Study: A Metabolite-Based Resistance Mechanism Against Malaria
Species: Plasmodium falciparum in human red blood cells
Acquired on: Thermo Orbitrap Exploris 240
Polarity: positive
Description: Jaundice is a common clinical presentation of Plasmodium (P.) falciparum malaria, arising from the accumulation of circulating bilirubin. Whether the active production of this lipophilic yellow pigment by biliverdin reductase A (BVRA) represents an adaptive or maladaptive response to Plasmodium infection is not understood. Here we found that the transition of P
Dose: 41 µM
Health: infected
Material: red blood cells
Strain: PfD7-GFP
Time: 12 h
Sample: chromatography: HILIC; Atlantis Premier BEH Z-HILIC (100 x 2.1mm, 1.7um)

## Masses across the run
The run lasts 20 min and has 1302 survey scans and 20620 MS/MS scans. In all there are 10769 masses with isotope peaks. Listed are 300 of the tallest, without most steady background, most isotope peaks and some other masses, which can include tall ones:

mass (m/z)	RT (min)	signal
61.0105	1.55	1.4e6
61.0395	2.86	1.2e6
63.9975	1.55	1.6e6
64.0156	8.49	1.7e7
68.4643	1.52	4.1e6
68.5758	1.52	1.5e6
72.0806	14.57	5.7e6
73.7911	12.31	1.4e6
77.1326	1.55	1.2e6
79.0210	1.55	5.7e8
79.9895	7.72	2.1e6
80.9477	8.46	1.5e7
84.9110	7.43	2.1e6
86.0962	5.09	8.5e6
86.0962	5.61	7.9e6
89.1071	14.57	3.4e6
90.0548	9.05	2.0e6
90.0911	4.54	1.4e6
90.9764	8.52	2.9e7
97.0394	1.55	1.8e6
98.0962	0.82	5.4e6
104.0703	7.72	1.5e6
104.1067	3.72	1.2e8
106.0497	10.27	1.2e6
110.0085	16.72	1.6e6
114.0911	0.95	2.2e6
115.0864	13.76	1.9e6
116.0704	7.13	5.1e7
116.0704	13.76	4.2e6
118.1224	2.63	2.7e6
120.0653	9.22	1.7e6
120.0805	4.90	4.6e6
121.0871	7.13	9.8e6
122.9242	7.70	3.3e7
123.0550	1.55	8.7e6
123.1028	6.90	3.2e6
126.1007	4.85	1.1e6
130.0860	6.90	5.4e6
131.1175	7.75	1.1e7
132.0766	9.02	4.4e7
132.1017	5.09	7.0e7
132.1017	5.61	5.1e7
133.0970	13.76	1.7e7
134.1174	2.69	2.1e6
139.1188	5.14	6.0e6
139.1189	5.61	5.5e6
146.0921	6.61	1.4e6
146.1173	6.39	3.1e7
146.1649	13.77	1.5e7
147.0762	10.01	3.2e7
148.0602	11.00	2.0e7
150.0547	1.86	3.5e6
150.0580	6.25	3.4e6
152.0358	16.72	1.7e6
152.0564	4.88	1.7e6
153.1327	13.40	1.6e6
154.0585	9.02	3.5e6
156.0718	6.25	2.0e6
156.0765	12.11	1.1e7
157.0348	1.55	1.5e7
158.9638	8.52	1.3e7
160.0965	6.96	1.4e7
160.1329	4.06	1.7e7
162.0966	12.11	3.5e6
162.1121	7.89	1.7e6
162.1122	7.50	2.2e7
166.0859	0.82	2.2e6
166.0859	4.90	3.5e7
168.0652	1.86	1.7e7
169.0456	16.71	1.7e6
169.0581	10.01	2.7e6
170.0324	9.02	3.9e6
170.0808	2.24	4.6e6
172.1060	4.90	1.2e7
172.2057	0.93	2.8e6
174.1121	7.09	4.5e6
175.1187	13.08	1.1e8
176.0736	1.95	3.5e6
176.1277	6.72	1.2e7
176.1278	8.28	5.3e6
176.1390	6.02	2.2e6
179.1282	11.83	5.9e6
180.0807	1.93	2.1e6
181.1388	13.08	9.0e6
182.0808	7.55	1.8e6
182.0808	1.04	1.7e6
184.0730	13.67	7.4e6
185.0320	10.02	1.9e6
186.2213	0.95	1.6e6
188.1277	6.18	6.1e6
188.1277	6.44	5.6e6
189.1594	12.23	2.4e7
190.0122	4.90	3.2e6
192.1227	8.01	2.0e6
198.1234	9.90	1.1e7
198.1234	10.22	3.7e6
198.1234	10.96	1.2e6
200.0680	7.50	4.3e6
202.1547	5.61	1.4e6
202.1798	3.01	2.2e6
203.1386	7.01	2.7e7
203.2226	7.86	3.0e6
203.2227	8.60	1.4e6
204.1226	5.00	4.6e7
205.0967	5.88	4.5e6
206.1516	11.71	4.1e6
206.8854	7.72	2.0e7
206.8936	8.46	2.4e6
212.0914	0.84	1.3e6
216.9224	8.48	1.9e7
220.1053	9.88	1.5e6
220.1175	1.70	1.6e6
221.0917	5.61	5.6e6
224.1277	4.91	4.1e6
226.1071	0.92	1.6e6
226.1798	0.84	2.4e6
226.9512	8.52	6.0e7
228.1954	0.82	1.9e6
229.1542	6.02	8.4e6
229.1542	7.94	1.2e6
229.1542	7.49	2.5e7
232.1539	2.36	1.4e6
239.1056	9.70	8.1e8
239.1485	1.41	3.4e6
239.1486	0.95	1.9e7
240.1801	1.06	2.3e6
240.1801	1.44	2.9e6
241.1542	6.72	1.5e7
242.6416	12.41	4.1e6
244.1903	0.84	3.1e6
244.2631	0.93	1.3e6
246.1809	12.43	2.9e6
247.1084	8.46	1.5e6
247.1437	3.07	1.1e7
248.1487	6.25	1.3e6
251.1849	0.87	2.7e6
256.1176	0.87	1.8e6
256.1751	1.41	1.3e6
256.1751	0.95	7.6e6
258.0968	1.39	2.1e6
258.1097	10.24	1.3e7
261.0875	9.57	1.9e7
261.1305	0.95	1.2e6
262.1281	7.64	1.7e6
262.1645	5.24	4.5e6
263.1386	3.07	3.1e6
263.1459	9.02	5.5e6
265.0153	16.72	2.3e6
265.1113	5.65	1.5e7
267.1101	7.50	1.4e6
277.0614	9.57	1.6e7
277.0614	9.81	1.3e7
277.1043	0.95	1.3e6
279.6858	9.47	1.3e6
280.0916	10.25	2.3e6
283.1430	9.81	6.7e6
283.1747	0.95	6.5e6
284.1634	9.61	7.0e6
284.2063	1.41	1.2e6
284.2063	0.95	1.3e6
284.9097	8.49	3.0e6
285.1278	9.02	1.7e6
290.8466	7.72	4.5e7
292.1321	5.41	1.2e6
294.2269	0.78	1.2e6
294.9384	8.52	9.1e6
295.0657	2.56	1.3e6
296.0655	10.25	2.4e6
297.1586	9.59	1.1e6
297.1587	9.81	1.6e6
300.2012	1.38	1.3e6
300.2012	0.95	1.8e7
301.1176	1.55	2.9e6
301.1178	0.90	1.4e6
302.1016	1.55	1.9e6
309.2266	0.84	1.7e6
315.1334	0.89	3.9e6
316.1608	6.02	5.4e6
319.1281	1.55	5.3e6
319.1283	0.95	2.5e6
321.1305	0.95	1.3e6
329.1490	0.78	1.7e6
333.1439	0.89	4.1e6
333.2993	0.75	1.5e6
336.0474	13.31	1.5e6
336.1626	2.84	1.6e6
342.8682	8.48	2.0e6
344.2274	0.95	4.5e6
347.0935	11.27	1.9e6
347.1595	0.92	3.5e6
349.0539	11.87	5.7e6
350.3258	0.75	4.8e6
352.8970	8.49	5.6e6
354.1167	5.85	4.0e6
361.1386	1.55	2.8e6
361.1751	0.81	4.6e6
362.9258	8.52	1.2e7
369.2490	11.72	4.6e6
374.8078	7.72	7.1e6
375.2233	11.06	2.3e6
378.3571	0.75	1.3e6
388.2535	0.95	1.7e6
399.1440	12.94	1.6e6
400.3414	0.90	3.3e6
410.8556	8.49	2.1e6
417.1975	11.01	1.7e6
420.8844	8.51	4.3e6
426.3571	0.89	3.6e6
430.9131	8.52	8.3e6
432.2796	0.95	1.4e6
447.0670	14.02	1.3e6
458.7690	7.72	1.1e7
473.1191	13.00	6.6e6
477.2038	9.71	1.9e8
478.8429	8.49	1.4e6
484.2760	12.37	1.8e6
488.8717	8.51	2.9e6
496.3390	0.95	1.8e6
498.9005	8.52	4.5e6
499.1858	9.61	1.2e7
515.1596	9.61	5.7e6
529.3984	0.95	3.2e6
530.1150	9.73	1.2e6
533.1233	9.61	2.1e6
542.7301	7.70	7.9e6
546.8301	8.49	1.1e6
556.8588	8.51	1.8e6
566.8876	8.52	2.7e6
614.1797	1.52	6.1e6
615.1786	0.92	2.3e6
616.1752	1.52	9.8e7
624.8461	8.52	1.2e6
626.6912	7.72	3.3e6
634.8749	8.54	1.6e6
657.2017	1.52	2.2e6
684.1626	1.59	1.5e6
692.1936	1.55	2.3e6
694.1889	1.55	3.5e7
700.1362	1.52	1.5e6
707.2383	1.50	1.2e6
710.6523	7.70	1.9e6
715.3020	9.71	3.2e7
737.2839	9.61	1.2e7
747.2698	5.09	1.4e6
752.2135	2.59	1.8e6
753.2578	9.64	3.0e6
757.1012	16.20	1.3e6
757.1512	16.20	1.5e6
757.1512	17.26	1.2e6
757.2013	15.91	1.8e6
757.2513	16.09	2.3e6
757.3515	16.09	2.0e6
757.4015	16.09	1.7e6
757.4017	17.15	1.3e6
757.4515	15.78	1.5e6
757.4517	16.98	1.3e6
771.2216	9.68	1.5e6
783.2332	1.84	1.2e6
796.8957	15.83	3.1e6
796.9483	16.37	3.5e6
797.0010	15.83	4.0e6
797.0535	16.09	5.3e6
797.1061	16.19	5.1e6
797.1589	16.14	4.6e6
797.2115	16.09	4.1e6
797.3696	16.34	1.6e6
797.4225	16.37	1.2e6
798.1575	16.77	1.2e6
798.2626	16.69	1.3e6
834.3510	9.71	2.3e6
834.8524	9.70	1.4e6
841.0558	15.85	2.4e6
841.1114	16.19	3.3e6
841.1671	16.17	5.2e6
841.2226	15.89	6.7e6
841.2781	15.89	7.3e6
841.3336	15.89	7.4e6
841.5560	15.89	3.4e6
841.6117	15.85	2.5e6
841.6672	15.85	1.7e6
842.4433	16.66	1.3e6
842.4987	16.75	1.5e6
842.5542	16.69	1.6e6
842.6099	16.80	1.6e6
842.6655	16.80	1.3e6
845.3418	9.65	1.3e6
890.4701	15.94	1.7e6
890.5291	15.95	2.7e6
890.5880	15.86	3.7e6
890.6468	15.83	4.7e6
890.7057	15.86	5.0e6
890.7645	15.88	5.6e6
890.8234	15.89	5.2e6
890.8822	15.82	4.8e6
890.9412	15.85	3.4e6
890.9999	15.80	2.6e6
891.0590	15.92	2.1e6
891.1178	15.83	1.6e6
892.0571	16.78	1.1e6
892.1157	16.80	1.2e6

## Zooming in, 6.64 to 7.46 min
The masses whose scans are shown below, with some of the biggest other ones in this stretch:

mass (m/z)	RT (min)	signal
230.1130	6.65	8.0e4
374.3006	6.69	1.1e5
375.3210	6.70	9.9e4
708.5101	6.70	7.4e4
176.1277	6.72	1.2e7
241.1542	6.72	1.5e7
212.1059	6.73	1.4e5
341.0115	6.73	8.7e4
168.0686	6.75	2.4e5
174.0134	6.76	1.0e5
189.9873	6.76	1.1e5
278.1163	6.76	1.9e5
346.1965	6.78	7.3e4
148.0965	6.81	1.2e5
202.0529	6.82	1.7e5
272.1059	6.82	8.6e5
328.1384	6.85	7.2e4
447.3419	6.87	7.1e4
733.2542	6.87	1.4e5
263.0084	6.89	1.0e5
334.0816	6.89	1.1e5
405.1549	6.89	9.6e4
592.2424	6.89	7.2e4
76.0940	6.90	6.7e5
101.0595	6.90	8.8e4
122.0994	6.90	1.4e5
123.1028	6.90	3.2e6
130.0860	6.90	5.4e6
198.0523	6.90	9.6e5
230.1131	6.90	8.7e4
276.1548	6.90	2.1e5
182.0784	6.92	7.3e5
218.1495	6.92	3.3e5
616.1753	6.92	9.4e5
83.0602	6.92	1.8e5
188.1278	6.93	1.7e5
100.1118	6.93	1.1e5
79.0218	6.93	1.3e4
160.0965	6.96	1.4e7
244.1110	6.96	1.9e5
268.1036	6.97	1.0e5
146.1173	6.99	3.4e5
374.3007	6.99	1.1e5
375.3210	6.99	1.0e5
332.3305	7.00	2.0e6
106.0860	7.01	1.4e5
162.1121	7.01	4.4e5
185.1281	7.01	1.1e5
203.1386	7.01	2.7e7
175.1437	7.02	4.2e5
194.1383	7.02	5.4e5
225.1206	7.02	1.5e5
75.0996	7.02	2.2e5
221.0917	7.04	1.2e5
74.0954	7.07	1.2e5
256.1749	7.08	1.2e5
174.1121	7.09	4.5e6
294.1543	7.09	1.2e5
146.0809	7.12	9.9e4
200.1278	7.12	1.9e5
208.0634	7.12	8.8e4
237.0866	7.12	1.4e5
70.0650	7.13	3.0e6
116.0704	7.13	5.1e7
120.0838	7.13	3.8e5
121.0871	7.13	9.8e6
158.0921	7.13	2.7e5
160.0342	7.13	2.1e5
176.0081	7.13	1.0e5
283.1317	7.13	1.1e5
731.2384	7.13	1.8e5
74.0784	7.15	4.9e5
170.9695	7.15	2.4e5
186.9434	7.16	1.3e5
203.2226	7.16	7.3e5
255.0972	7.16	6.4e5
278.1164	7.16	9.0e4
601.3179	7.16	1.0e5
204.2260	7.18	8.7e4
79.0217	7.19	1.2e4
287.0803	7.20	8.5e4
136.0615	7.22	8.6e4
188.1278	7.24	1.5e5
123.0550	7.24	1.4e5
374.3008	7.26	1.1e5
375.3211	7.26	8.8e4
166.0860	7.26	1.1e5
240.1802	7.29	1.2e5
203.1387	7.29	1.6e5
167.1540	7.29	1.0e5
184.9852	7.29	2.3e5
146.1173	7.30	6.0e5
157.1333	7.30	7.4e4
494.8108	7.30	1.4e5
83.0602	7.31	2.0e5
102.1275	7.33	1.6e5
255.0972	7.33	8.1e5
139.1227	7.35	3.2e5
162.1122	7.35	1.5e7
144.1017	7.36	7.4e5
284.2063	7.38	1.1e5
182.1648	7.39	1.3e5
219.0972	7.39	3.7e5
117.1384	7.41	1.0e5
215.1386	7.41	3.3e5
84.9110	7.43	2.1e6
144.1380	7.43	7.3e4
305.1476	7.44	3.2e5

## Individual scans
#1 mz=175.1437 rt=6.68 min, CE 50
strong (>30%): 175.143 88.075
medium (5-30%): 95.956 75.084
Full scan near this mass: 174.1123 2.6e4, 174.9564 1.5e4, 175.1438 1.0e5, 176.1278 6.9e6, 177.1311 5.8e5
The ion is C8H19N2O2+.
Annotated peaks: 175.143: C8H19N2O2+ precursor; 88.075: C4H10NO+ (C4H9NO lost)

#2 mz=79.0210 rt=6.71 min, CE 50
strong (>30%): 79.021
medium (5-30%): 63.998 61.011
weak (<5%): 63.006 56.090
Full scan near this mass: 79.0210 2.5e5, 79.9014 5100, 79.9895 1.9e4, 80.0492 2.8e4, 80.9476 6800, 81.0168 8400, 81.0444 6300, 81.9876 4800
Likely formula C2H6OS ([M+H]+, ion C2H7OS+).
Annotated peaks: 79.021: C2H7OS+ precursor; 61.011: C2H5S+ (H2O lost)
Chance of each structure for C2H6OS [M+H]+: Dimethyl sulfoxide, C[S+](C)[O-] 37%; 2-Mercaptoethanol, OCCS 7%; 1-sulfanylethanol, CC(O)S 6%; something else 50%

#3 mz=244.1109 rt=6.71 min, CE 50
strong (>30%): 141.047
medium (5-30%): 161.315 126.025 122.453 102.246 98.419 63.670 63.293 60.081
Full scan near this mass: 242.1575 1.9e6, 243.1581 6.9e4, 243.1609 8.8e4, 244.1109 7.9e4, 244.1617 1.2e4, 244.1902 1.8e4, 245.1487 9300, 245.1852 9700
[M+H]+ of C10H17N3O2S, probably S-methyl-ergothioneine, CSc1ncc(CC(C(=O)[O-])[N+](C)(C)C)[nH]1. Class: Carboxylic acids and derivatives.
Annotated peaks: 141.047: C6H9N2S+; 126.025: C5H6N2S+•; 60.081: C3H10N+ protonated trimethylamine
Chance of each structure for C10H17N3O2S [M+H]+: S-methyl-ergothioneine, CSc1ncc(CC(C(=O)[O-])[N+](C)(C)C)[nH]1 80%; something else 20%

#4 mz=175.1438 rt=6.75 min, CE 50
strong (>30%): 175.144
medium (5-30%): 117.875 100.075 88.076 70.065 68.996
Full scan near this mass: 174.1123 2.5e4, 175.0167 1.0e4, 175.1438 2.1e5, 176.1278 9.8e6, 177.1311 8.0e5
The ion is C8H19N2O2+.
Annotated peaks: 175.144: C8H19N2O2+ precursor; 100.075: C5H10NO+ (C3H9NO lost); 88.076: C4H10NO+ (C4H9NO lost); 70.065: C4H8N+; 68.996: C3HO2+

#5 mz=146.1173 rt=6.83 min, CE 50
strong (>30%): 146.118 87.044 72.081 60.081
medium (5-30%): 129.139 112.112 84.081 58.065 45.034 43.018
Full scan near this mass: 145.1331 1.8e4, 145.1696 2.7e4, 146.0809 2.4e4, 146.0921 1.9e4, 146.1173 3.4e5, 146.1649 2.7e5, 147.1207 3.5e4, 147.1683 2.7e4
The ion is C7H16NO2+.
Annotated peaks: 146.118: C7H16NO2+ precursor; 87.044: C4H7O2+ (C3H9N lost); 84.081: C5H10N+ (C2H6O2 lost); 72.081: C4H10N+ (C3H6O2 lost); 60.081: C3H10N+ (C4H6O2 lost); 58.065: C3H8N+ (C4H8O2 lost); 45.034: C2H5O+; 43.018: C2H3O+

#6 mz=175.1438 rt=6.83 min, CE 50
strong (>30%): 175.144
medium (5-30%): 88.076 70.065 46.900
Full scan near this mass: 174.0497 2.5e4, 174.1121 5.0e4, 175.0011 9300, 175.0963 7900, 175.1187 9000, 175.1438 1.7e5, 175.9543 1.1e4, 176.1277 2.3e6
The ion is C8H19N2O2+.
Annotated peaks: 175.144: C8H19N2O2+ precursor; 88.076: C4H10NO+ (C4H9NO lost); 70.065: C4H8N+

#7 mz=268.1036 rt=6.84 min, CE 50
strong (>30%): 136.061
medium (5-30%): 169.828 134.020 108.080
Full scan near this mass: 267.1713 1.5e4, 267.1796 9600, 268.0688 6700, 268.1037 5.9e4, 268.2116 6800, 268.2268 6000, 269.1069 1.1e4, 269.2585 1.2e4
The ion is C10H14N5O4+.
Annotated peaks: 136.061: C5H6N5+
Chance of each structure for C10H13N5O4 [M+H]+: 2-(hydroxymethyl)-5-(2-imino-1H-purin-9-yl)oxolane-3,4-diol, N=c1nc2c(c[nH]1)ncn2C1OC(CO)C(O)C1O 15%; Adenosine, Nc1ncnc2c1ncn2C1OC(CO)C(O)C1O 6%; 2-(6-aminopurin-9-yl)oxane-3,4,5-triol, Nc1ncnc2c1ncn2C1OCC(O)C(O)C1O 5%; something else 74%

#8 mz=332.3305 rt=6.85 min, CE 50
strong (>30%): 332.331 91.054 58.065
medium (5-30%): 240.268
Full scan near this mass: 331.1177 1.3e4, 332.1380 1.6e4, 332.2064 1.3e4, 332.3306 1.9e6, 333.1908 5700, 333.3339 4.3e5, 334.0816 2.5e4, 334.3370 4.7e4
[M]+ of C23H42N: Benzyl-dimethyl-tetradecylammonium, CCCCCCCCCCCCCC[N+](C)(C)Cc1ccccc1, or an isomer much like it. Class: Benzene and substituted derivatives.
Annotated peaks: 332.331: C23H42N+ precursor; 240.268: C16H34N+ (C7H8 lost); 91.054: C7H7+; 58.065: C3H8N+

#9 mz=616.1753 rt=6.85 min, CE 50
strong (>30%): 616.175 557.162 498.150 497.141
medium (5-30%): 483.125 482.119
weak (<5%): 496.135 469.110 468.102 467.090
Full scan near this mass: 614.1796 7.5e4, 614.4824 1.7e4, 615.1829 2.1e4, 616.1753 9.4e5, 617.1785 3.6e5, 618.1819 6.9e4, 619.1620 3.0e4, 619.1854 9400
Ranked ion formulas (unconfirmed): C35H29F3NO4S+ 0.23.

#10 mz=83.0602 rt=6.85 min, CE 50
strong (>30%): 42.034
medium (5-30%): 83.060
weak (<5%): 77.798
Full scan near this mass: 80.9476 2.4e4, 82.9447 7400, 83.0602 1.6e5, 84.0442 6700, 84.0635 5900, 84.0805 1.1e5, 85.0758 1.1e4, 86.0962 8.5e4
The ion is C4H7N2+. A better scan would help confirm this.
Annotated peaks: 83.060: C4H7N2+ precursor; 42.034: C2H4N+ (C2H3N lost)

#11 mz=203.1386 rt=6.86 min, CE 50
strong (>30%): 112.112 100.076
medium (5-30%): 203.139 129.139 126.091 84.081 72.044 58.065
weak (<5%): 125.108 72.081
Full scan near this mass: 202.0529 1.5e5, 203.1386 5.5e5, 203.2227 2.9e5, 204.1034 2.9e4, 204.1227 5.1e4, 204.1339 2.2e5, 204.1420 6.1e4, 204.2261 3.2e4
The ion is C9H19N2O3+. Class: Carboxylic acids and derivatives.
Annotated peaks: 203.139: C9H19N2O3+ precursor; 129.139: C7H17N2+ (C2H2O3 lost); 126.091: C7H12NO+ (C2H7NO2 lost); 112.112: C7H14N+ (C2H5NO3 lost); 100.076: C5H10NO+; 84.081: C5H10N+; 72.044: C3H6NO+; 58.065: C3H8N+

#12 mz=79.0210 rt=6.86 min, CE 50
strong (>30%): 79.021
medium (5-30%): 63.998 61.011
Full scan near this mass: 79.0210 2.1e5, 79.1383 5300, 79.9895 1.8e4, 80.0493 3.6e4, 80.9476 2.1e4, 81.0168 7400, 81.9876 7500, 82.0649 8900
Dimethyl sulfoxide, C[S+](C)[O-]; C2H6OS, [M+H]+. No standard was run.
Annotated peaks: 79.021: C2H7OS+ precursor; 61.011: C2H5S+ (H2O lost)
Chance of each structure for C2H6OS [M+H]+: Dimethyl sulfoxide, C[S+](C)[O-] 90%; something else 10%

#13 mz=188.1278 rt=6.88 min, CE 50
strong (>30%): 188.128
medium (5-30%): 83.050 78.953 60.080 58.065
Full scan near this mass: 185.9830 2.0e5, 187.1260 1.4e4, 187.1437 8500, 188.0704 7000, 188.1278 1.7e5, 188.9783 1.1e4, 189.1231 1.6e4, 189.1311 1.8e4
Likely formula C9H17NO3 ([M+H]+, ion C9H18NO3+).
Annotated peaks: 188.128: C9H18NO3+ precursor; 83.050: C5H7O+; 60.080: C3H10N+; 58.065: C3H8N+
Chance of each structure: (5-carboxy-5-oxopentyl)-trimethylazanium, C[N+](C)(C)CCCCC(=O)C(=O)[O-] as [M+H]+ (in silico) 7%; (5-carboxy-3-oxopentyl)-trimethylazanium, C[N+](C)(C)CCC(=O)CCC(=O)O as [M]+ 3%; something else 90%

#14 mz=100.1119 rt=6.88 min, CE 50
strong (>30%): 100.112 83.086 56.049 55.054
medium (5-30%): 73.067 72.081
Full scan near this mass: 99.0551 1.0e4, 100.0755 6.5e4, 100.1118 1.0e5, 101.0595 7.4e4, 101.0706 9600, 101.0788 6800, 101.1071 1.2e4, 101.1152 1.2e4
The ion is C6H14N+.
Annotated peaks: 100.112: C6H14N+ precursor; 83.086: C6H11+ (NH3 lost); 72.081: C4H10N+ (C2H4 lost); 56.049: C3H6N+ (C3H8 lost); 55.054: C4H7+ (C2H7N lost)

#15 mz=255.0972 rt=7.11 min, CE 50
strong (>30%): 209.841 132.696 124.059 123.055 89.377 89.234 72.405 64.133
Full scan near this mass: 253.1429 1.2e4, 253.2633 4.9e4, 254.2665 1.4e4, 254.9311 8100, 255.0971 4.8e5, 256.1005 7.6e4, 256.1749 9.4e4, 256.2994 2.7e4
Ion formula probably C11H15N2O5+. Much of the strong signal is not assigned to this ion.

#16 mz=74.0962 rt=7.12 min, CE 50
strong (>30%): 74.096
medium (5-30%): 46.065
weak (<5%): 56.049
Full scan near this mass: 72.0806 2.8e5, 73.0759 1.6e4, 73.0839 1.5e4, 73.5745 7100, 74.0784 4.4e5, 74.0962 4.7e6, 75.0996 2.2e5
The ion is C4H12N+. Class: Organonitrogen compounds. Possibly formed in the source.
Annotated peaks: 74.096: C4H12N+ precursor; 46.065: C2H8N+ (C2H4 lost)

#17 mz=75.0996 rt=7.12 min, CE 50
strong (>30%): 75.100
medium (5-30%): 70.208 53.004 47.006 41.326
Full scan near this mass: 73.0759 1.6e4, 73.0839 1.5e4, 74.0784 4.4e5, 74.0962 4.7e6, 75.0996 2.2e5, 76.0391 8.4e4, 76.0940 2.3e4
The ion is C4H12N+. The selected precursor is its M+1 isotope peak.

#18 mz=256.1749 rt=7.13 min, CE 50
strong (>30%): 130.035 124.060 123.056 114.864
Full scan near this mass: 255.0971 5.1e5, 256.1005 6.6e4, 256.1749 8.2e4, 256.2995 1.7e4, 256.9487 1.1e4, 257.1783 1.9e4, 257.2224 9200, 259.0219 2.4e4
Ion formula probably C10H26NO6+. This ion alone may not settle the call. The spectrum may be mixed.

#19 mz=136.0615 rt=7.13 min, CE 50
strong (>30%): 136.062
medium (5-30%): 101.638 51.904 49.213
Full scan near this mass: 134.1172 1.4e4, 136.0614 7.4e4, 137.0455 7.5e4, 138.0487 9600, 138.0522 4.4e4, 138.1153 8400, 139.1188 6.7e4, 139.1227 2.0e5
The ion is C5H6N5+. A better scan would help confirm this.

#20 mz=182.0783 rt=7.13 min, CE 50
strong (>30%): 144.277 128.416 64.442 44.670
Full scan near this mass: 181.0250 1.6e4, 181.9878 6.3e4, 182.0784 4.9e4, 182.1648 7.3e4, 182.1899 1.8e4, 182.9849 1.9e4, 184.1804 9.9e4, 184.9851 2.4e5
Ion formula probably C7H13NNaO3+. A better scan would help confirm this. Much of the strong signal is not assigned to this ion. The spectrum may be mixed.

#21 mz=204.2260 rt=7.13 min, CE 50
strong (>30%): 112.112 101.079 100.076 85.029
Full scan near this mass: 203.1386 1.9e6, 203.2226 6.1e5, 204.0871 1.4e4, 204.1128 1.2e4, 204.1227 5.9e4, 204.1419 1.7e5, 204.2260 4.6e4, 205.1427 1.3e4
The ion is C10H27N4+. The selected precursor is its M+1 isotope peak. The spectrum may be mixed.

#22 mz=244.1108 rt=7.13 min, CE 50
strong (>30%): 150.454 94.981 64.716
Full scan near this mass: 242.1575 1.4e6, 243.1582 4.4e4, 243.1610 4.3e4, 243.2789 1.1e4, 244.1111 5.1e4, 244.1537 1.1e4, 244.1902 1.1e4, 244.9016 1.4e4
Ion formula probably C10H18N3O2S+. A better scan would help confirm this. Much of the strong signal is not assigned to this ion.

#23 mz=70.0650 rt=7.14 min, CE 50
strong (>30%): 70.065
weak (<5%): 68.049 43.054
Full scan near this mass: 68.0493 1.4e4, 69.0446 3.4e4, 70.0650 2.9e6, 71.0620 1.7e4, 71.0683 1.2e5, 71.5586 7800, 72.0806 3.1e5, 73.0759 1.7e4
The ion is C4H8N+.
Annotated peaks: 70.065: C4H8N+ precursor; 43.054: C3H7+ (HCN lost)

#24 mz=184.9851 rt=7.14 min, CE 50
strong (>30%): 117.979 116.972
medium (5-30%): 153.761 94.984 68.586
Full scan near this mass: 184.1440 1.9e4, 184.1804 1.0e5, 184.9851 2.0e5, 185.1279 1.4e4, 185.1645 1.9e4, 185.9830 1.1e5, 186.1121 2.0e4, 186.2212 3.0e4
Reads as inorganic or metal-containing ion. A better scan would help confirm this.

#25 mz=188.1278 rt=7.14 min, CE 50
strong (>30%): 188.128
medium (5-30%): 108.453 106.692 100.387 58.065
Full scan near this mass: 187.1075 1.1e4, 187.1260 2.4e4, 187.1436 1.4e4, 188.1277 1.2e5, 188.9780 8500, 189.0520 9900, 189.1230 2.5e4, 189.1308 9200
The ion is C9H18NO3+. A better scan would help confirm this.

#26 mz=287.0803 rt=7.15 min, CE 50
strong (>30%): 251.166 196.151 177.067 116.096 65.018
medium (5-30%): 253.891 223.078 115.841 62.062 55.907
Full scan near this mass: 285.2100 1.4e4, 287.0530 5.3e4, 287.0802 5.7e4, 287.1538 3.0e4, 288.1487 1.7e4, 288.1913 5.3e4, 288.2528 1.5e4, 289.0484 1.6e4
Ion formula probably C9H21O6P2+. A better scan would help confirm this. Much of the strong signal is not assigned to this ion. The spectrum may be mixed.

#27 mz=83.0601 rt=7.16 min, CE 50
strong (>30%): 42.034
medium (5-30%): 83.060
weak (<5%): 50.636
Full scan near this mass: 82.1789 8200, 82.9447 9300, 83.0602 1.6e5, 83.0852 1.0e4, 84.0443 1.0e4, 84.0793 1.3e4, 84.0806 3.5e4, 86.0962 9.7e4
The ion is C4H7N2+. A better scan would help confirm this.
Annotated peaks: 83.060: C4H7N2+ precursor; 42.034: C2H4N+ (C2H3N lost)

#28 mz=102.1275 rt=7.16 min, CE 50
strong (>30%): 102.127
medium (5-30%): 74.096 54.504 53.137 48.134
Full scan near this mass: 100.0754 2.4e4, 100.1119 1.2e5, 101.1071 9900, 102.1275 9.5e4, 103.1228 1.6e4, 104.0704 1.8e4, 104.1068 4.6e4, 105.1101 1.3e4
The ion is C6H16N+. A better scan would help confirm this.

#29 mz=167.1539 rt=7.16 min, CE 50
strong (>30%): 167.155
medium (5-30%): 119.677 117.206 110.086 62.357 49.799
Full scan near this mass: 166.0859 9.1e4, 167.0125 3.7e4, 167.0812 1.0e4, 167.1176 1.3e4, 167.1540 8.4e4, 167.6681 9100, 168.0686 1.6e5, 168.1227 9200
The ion is C10H19N2+. This ion alone may not settle the call. Much of the strong signal is not assigned to this ion.

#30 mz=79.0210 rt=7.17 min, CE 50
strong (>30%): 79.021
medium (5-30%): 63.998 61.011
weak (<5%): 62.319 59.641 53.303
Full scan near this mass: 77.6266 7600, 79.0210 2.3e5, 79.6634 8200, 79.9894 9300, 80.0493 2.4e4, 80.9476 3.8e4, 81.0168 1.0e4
[M+H]+ of C2H6OS, probably Dimethyl sulfoxide, C[S+](C)[O-].
Annotated peaks: 79.021: C2H7OS+ precursor; 61.011: C2H5S+ (H2O lost)
Chance of each structure for C2H6OS [M+H]+: Dimethyl sulfoxide, C[S+](C)[O-] 90%; something else 10%

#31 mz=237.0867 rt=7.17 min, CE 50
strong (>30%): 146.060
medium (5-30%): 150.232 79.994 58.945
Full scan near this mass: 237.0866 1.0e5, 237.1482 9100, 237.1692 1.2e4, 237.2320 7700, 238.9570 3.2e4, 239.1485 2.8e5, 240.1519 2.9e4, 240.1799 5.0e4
The ion is C11H13N2O4+.
Annotated peaks: 146.060: C9H8NO+ (C2H5NO3 lost)
Chance of each structure for C11H12N2O4 [M+H]+: Formylkynurenine, NC(CC(=O)c1ccccc1NC=O)C(=O)O 28%; something else 72%

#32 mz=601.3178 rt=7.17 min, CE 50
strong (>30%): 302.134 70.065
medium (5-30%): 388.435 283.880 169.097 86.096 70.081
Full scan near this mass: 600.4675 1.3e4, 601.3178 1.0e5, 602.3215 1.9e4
Likely formula C26H44N6O10 ([M+H]+, ion C26H45N6O10+). A better scan would help confirm this.
Annotated peaks: 302.134: C12H20N3O6+; 169.097: C8H13N2O2+; 86.096: C5H12N+; 70.065: C4H8N+

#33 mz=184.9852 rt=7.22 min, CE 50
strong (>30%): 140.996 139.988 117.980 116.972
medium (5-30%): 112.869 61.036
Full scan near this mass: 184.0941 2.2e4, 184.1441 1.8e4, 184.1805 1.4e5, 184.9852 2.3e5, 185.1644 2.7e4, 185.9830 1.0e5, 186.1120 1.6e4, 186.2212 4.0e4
Reads as inorganic or metal-containing ion.

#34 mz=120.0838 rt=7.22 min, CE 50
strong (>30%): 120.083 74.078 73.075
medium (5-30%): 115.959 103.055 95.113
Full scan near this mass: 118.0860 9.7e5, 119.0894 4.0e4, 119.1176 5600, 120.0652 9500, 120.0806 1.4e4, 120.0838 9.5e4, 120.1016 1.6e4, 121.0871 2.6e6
Neutral losses: CH2O2 to 74.078.

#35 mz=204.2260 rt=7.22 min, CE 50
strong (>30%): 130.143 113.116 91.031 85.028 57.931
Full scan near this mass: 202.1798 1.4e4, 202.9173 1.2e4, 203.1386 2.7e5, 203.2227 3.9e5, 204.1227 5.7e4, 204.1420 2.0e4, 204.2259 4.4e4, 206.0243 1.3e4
The ion is C10H27N4+. The selected precursor is its M+1 isotope peak. The spectrum may be mixed.

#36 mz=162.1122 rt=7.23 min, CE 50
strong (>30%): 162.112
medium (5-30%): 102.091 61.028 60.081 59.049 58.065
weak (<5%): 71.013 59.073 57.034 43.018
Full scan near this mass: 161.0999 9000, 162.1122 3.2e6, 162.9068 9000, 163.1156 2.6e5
[M]+ of C7H16NO3; best candidate, uncertain: (2-hydroxy-3-methoxy-3-oxopropyl)-trimethylazanium, COC(=O)C(O)C[N+](C)(C)C. Class: Organonitrogen compounds.
Annotated peaks: 162.112: C7H16NO3+ precursor; 102.091: C5H12NO+ (C2H4O2 lost); 71.013: C3H3O2+; 61.028: C2H5O2+; 60.081: C3H10N+; 59.049: C3H7O+; 58.065: C3H8N+; 57.034: C3H5O+; 43.018: C2H3O+
Chance of each structure: (2-hydroxy-3-methoxy-3-oxopropyl)-trimethylazanium, COC(=O)C(O)C[N+](C)(C)C as [M]+ 56%; (2-carboxy-2-methoxyethyl)-trimethylazanium, COC(C[N+](C)(C)C)C(=O)[O-] as [M]+ 19%; Carnitine, C[N+](C)(C)CC(O)CC(=O)O as [M]+ 5%; something else 20%

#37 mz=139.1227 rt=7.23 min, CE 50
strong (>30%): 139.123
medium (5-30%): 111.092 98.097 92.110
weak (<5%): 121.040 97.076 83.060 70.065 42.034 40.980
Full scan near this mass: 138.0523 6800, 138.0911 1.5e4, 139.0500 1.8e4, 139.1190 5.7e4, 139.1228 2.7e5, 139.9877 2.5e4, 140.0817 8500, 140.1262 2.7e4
The ion is C8H15N2+.
Annotated peaks: 139.123: C8H15N2+ precursor; 111.092: C6H11N2+ (C2H4 lost); 98.097: C6H12N+ (C2H3N lost); 97.076: C5H9N2+ (C3H6 lost); 83.060: C4H7N2+ (C4H8 lost); 70.065: C4H8N+ (C4H7N lost); 42.034: C2H4N+ (C6H11N lost)

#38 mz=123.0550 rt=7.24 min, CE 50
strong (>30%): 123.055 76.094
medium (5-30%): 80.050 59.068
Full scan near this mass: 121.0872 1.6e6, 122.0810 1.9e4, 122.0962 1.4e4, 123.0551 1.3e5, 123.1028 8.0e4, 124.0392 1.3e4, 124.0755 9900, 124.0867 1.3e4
Ion formula probably C6H7N2O+.

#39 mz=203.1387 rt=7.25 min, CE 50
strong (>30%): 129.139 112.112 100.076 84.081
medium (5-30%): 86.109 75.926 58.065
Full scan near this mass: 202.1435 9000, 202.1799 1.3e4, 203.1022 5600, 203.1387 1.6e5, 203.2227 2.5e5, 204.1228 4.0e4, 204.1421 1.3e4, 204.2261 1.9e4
[M+H]+ of C9H18N2O3; best candidate, uncertain: N-Acetylisoputreanine, CC(=O)NCCCNCCCC(=O)O. Class: Carboxylic acids and derivatives. The spectrum may be mixed.
Annotated peaks: 129.139: C7H17N2+ (C2H2O3 lost); 112.112: C7H14N+ (C2H5NO3 lost); 100.076: C5H10NO+; 84.081: C5H10N+; 58.065: C3H8N+
Chance of each structure for C9H18N2O3 [M+H]+: N-Acetylisoputreanine, CC(=O)NCCCNCCCC(=O)O 56%; something else 44%

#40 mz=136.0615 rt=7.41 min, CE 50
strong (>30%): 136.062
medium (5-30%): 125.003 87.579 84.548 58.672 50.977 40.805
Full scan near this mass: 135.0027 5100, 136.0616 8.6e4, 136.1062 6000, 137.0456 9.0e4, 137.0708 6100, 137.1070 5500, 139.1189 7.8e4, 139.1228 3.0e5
The ion is C5H6N5+. A better scan would help confirm this.

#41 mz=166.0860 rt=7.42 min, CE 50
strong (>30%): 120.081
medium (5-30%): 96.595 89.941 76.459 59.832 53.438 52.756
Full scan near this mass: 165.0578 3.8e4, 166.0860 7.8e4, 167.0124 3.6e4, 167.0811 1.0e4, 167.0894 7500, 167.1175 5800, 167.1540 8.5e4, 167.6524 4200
The ion is C9H12NO2+. A better scan would help confirm this. Much of the strong signal is not assigned to this ion.

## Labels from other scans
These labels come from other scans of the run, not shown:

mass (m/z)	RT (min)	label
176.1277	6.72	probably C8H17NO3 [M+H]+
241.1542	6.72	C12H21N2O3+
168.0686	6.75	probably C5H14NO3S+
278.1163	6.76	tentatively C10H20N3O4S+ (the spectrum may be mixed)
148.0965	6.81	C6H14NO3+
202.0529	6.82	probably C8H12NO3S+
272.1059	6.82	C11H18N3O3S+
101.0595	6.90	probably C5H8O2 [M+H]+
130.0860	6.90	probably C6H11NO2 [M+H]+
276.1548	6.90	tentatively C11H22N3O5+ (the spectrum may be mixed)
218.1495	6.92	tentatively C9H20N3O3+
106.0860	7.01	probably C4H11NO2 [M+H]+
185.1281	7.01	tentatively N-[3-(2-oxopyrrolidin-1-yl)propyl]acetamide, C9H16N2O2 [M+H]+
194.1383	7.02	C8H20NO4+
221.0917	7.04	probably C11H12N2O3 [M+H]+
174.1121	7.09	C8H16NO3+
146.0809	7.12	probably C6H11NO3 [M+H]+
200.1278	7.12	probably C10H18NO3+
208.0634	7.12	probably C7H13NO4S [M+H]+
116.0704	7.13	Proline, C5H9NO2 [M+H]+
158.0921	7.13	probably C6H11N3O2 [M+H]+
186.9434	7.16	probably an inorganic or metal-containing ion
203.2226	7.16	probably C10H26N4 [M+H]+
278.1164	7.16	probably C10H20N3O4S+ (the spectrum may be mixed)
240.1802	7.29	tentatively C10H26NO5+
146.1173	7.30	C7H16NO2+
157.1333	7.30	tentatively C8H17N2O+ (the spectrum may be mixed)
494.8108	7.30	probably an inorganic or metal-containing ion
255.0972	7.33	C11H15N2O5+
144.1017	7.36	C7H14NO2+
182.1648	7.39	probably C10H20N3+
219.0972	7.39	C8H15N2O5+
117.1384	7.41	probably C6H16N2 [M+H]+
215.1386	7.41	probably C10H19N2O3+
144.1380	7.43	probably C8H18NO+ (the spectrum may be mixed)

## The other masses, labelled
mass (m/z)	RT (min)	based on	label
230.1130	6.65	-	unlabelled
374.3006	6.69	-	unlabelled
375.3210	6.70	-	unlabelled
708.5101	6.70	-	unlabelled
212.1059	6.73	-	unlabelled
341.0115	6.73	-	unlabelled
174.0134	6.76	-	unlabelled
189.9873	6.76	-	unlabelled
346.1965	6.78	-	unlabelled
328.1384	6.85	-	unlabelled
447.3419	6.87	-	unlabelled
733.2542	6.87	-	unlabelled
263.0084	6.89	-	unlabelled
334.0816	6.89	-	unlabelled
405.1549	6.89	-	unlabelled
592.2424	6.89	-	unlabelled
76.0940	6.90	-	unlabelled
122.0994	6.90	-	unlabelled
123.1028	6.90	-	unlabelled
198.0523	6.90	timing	probably [M+K]+ of the molecule that gives 182.0784 (tentatively C7H13NO3)
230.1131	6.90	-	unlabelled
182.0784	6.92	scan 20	tentatively C7H13NNaO3+ (the spectrum may be mixed), which with 160.0965 and 198.0523 fits [M+Na]+ of C7H13NO3
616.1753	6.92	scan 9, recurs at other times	unlabelled (perhaps background, or a peak's tail)
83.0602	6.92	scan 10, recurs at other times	probably C4H7N2+ (perhaps background, or a peak's tail)
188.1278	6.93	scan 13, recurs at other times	probably C9H17NO3 [M+H]+ (perhaps background, or a peak's tail)
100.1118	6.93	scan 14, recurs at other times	C6H14N+ (perhaps background, or a peak's tail)
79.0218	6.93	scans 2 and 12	Dimethyl sulfoxide, C2H6OS [M+H]+, usually a lab contaminant
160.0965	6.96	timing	probably [M+H]+ of the molecule that gives 182.0784 (tentatively C7H13NO3)
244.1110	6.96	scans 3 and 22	likely S-methyl-ergothioneine, C10H17N3O2S [M+H]+
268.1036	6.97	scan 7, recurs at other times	C10H14N5O4+ (perhaps background, or a peak's tail)
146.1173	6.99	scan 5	C7H16NO2+
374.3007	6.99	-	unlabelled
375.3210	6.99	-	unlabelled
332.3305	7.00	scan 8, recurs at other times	Benzyl-dimethyl-tetradecylammonium or an isomer, C23H42N [M]+, usually a lab contaminant (perhaps background, or a peak's tail)
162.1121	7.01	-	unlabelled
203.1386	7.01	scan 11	C9H19N2O3+
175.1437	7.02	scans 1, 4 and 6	C8H19N2O2+
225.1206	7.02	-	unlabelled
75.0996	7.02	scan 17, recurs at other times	perhaps an isotope peak of C4H12N+ (perhaps background, or a peak's tail)
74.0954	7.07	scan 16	C4H12N+
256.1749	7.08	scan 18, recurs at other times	tentatively C10H26NO6+ (the spectrum may be mixed) (perhaps background, or a peak's tail)
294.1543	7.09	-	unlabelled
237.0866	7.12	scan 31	C11H13N2O4+
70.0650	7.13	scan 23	C4H8N+
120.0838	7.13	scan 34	unlabelled
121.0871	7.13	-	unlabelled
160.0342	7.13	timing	probably [M+2Na-H]+ of the molecule that gives 116.0704 (Proline)
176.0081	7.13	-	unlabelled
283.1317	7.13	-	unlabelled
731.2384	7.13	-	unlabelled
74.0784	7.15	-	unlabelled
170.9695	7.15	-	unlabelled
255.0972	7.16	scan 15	tentatively C11H15N2O5+ (the spectrum may be mixed)
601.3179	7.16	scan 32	probably C26H44N6O10 [M+H]+
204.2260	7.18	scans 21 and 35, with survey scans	probably an isotope peak of 203.2226
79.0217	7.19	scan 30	likely Dimethyl sulfoxide, C2H6OS [M+H]+, usually a lab contaminant
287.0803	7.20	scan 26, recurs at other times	tentatively C9H21O6P2+ (the spectrum may be mixed) (perhaps background, or a peak's tail)
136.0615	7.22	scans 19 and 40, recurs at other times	probably C5H6N5+ (perhaps background, or a peak's tail)
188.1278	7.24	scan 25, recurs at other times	probably C9H18NO3+ (perhaps background, or a peak's tail)
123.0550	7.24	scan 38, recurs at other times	tentatively C6H7N2O+ (perhaps background, or a peak's tail)
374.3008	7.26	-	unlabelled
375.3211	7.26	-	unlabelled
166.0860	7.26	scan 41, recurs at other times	probably C9H12NO2+ (the spectrum may be mixed) (perhaps background, or a peak's tail)
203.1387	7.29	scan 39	tentatively N-Acetylisoputreanine, C9H18N2O3 [M+H]+ (the spectrum may be mixed)
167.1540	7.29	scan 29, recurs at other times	probably C10H19N2+ (the spectrum may be mixed) (perhaps background, or a peak's tail)
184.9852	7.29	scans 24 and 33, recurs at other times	probably an inorganic or metal-containing ion (perhaps background, or a peak's tail)
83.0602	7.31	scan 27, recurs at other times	probably C4H7N2+ (perhaps background, or a peak's tail)
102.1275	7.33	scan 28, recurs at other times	probably C6H16N+ (perhaps background, or a peak's tail)
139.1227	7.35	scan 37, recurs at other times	C8H15N2+ (perhaps background, or a peak's tail)
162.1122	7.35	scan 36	tentatively (2-hydroxy-3-methoxy-3-oxopropyl)-trimethylazanium, C7H16NO3 [M]+
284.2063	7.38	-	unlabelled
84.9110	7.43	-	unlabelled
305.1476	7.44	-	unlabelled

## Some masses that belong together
- At 6.92 min, 3 masses probably come from one molecule, C7H13NO3: 182.0784 [M+Na]+, 160.0965 [M+H]+ and 198.0523 [M+K]+.
- At 7.13 min, 2 masses probably come from one molecule, Proline (C5H9NO2): 116.0704 [M+H]+ and 160.0342 [M+2Na-H]+.